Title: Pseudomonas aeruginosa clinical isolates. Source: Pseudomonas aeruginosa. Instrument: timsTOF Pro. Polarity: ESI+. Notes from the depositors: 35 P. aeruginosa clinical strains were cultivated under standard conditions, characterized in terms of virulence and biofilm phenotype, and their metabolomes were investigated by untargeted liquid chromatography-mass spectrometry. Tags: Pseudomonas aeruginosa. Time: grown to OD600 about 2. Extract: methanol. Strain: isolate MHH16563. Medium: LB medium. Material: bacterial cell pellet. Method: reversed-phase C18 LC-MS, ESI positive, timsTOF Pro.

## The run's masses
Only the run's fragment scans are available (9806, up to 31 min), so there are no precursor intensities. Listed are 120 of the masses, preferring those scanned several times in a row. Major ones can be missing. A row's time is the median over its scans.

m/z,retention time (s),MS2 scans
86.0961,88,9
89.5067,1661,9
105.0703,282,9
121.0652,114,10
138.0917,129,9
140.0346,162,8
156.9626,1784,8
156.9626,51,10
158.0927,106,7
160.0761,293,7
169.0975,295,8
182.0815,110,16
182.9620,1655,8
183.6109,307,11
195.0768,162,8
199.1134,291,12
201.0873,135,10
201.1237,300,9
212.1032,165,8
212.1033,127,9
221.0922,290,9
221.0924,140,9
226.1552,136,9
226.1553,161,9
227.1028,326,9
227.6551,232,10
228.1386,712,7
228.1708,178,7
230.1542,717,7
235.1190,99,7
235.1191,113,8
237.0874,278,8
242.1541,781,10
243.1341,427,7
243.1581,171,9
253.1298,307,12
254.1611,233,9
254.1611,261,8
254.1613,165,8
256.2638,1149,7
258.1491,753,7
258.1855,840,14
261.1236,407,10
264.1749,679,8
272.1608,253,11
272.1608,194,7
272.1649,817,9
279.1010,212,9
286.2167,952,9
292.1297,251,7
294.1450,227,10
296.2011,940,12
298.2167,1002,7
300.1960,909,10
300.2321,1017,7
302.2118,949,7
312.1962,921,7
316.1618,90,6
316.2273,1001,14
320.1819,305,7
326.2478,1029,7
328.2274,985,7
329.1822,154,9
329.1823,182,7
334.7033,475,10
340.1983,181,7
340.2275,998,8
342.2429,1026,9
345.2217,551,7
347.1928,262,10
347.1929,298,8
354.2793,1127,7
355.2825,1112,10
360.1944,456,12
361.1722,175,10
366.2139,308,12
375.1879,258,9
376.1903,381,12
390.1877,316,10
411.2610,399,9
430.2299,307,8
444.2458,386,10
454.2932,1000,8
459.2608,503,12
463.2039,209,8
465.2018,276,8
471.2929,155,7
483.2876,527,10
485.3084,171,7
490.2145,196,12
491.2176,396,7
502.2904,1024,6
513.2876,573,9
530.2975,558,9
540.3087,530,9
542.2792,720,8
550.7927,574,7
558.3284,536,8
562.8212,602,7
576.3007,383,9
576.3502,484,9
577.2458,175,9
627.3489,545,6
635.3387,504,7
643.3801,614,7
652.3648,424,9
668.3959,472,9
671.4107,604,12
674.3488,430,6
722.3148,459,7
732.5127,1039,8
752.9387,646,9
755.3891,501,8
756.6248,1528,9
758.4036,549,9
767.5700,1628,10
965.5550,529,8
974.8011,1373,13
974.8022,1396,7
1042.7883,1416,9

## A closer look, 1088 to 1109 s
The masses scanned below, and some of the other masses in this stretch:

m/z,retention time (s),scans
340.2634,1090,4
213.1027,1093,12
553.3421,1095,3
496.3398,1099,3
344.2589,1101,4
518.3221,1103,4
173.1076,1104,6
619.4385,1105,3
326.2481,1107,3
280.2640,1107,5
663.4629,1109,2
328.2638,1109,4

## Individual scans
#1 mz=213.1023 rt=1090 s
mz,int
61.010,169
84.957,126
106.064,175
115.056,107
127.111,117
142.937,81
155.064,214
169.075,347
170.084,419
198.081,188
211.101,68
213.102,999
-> [M+H]+ of C13H12N2O; best candidate, uncertain: Harmine, COc1ccc2c(c1)[nH]c1c(C)nccc12.

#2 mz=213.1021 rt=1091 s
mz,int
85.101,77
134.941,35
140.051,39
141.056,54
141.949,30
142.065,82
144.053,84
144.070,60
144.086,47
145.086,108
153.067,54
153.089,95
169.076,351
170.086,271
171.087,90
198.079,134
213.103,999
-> The ion is C13H13N2O+. A better scan would help confirm this.

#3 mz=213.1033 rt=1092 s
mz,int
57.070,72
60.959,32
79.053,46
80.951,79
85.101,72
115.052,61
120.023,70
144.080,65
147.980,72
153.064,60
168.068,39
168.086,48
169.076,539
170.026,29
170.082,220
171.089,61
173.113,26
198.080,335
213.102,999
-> The ion is C13H13N2O+. A better scan would help confirm this.

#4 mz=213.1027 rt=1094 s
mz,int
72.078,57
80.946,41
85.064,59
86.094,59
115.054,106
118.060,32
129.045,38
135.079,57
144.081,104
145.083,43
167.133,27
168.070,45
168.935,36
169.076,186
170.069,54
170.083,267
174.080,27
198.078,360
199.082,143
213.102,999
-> Tentatively Harmine, COc1ccc2c(c1)[nH]c1c(C)nccc12 or a related isomer (C13H12N2O, [M+H]+).
Chance of each structure for C13H12N2O [M+H]+: Harmine, COc1ccc2c(c1)[nH]c1c(C)nccc12 (0.43) | 6-Methoxyharman, COc1ccc2[nH]c3c(C)nccc3c2c1 (0.10) | none of these (0.47)
Peaks: 213.102 C13H13N2O+ (precursor) | 198.078 C12H10N2O+• | 169.076 C11H9N2+ (loss of C2H4O) | 144.081 C10H10N+ (loss of C3H3NO) | 129.045 C8H5N2+ (loss of C5H8O) | 115.054 C9H7+ (loss of C4H6N2O) | 85.064 C5H9O+ (loss of C8H4N2)

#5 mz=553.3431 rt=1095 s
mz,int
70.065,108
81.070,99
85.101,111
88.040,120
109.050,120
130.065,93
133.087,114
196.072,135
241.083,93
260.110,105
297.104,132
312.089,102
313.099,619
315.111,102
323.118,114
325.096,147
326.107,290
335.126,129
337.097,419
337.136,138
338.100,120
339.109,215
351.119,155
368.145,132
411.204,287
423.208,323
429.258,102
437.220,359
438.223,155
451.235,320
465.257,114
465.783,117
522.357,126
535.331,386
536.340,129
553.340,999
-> Small ions: 130.065 C9H8N+, 88.040 C3H6NO2+, 85.101 C6H13+, 81.070 C6H9+, 70.065 C4H8N+. Possible markers: 70.065 (proline immonium). Formula: undetermined. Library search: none.

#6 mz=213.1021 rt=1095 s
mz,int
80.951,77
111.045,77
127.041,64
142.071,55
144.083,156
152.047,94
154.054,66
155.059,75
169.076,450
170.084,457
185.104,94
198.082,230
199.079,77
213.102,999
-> The ion is C13H13N2O+. A better scan would help confirm this.

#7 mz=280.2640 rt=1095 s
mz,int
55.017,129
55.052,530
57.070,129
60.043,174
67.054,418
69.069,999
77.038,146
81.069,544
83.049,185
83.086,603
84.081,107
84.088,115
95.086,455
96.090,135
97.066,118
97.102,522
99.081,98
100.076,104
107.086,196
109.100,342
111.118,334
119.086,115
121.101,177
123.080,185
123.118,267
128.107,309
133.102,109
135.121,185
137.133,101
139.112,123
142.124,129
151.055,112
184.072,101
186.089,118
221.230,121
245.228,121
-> The ion is C18H34NO+.
Peaks: 245.228 C18H29+ (loss of H2O + NH3) | 139.112 C9H15O+ (loss of C9H19N) | 137.133 C10H17+ (loss of C8H17NO) | 133.102 C10H13+ | 128.107 C7H14NO+ (loss of C11H20) | 123.080 C8H11O+ (loss of C10H23N) | 121.101 C9H13+ (loss of C9H21NO) | 119.086 C9H11+ | 111.118 C8H15+ (loss of C10H19NO) | 107.086 C8H11+ (loss of C10H23NO) | 100.076 C5H10NO+ (loss of C13H24) | 99.081 C6H11O+ (loss of C12H23N) | 97.102 C7H13+ (loss of C11H21NO) | 95.086 C7H11+ (loss of C11H23NO) | 84.081 C5H10N+ (loss of C13H24O) | 83.086 C6H11+ (loss of C12H23NO) | 83.049 C5H7O+ (loss of C13H27N) | 81.069 C6H9+ (loss of C12H25NO) | 77.038 C6H5+ | 67.054 C5H7+ | 57.070 C4H9+ | 55.017 C3H3O+

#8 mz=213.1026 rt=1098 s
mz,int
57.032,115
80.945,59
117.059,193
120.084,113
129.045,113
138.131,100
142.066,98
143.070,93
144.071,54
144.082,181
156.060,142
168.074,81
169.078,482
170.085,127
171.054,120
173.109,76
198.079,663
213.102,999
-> Ion C13H13N2O+, likely [M+H]+ of C13H12N2O; structure open.

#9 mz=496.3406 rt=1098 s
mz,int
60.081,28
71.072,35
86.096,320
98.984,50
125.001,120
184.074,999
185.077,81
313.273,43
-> The ion is C24H51NO7P+. Likely class: Glycerophospholipids. A better scan would help confirm this.
Peaks: 184.074 C5H15NO4P+ | 125.001 C2H6O4P+ | 98.984 H4O4P+

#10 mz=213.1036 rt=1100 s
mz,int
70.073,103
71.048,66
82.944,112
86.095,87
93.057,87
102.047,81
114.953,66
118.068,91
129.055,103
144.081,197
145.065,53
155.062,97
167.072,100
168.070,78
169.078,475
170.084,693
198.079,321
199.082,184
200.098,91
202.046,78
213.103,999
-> Small ions: 144.081 C10H10N+. Formula: undetermined. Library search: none.

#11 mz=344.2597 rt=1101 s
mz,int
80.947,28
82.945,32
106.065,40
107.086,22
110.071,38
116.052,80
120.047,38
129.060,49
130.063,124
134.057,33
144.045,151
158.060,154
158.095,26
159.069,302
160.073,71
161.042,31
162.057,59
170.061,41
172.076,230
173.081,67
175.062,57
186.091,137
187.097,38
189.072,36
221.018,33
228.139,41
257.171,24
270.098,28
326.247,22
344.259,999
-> Tentative composition C22H34NO2+. A better scan would help confirm this.
Peaks: 344.259 C22H34NO2+ (precursor) | 326.247 C22H32NO+ (loss of H2O) | 228.139 C15H18NO+ (loss of C7H16O) | 186.091 C12H12NO+ (loss of C10H22O) | 172.076 C11H10NO+ (loss of C11H24O) | 170.061 C11H8NO+ | 159.069 C10H9NO+• | 158.060 C10H8NO+ (loss of C12H26O) | 144.045 C9H6NO+ | 107.086 C8H11+ | 106.065 C7H8N+

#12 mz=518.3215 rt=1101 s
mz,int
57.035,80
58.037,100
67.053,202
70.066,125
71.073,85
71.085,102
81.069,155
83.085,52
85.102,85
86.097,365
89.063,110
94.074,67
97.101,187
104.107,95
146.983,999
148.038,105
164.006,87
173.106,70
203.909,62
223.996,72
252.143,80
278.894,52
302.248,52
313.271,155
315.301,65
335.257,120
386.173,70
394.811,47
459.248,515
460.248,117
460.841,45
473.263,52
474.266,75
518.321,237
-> A weak lead: LPC 16:0, C24H50NO7P, [M+Na]+.
Peaks: 518.321 C24H50NNaO7P+ (precursor) | 473.263 C22H43NaO7P+ (loss of C2H7N) | 459.248 C21H41NaO7P+ (loss of C3H9N) | 335.257 C19H36NaO3+ (loss of C5H14NO4P) | 146.983 C2H5NaO4P+ | 104.107 C5H14NO+ | 97.101 C7H13+ | 86.097 C5H12N+ | 85.102 C6H13+ | 83.085 C6H11+ | 71.085 C5H11+

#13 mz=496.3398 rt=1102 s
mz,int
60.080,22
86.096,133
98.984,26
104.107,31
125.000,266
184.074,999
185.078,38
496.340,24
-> Comes out with scan 12, and together they fit one molecule, C24H50NO7P, as [M+Na]+ there and [M+H]+ here. Level 3: LPC 16:0 | C24H50NO7P | [M+H]+. Branching and the place of the chain on the backbone are not determined.
Peaks: 496.340 C24H51NO7P+ (precursor) | 184.074 C5H15NO4P+ | 125.000 C2H6O4P+ | 86.096 C5H12N+

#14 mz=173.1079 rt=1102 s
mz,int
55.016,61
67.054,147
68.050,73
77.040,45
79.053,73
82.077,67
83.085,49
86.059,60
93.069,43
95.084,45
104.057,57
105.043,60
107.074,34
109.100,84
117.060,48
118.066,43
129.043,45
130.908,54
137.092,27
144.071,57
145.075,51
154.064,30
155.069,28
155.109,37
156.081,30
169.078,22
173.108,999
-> The ion is C11H13N2+. A better scan would help confirm this.

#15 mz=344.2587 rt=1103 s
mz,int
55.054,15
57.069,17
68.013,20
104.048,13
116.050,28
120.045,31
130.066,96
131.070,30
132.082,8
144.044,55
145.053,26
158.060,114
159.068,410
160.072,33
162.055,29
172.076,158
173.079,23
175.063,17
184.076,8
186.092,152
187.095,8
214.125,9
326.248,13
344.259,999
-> Ion C22H34NO2+, likely [M+H]+ of C22H33NO2; structure open. Likely class: Quinolines and derivatives.
Chance of each structure for C22H33NO2 [M+H]+: 1-hydroxy-2-tridecylquinolin-4-one, CCCCCCCCCCCCCc1cc(=O)c2ccccc2n1O (0.47) | 2-dodecyl-1-hydroxy-3-methylquinolin-4-one, CCCCCCCCCCCCc1c(C)c(=O)c2ccccc2n1O (0.13) | 3-dodecyl-1-hydroxy-2-methylquinolin-4-one, CCCCCCCCCCCCc1c(C)n(O)c2ccccc2c1=O (0.04) | none of these (0.36)
Peaks: 344.259 C22H34NO2+ (precursor) | 186.092 C12H12NO+ (loss of C10H22O) | 172.076 C11H10NO+ (loss of C11H24O) | 162.055 C9H8NO2+ (loss of C13H26) | 159.068 C10H9NO+• | 158.060 C10H8NO+ (loss of C12H26O) | 144.044 C9H6NO+ | 130.066 C9H8N+ | 120.045 C7H6NO+ | 116.050 C8H6N+ | 68.013 C3H2NO+ | 57.069 C4H9+

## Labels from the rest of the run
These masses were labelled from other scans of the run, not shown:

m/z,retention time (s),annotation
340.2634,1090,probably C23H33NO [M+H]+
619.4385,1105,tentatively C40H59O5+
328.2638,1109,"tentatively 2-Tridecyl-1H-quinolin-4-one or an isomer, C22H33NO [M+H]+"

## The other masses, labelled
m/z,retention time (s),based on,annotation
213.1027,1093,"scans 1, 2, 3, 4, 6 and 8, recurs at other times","tentatively Harmine, C13H12N2O [M+H]+ (perhaps background, or a peak's tail)"
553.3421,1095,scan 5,no label
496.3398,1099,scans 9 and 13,"LPC 16:0, C24H50NO7P [M+H]+"
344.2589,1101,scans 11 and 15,probably C22H33NO2 [M+H]+
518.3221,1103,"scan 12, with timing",probably [M+Na]+ of the molecule that gives 496.3398 (LPC 16:0)
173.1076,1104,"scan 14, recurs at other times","probably C11H13N2+ (perhaps background, or a peak's tail)"
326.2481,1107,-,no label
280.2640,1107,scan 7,C18H34NO+
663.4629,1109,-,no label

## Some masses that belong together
- At 1099 s, 2 masses probably come from one molecule, LPC 16:0 (C24H50NO7P): 496.3398 [M+H]+ and 518.3221 [M+Na]+.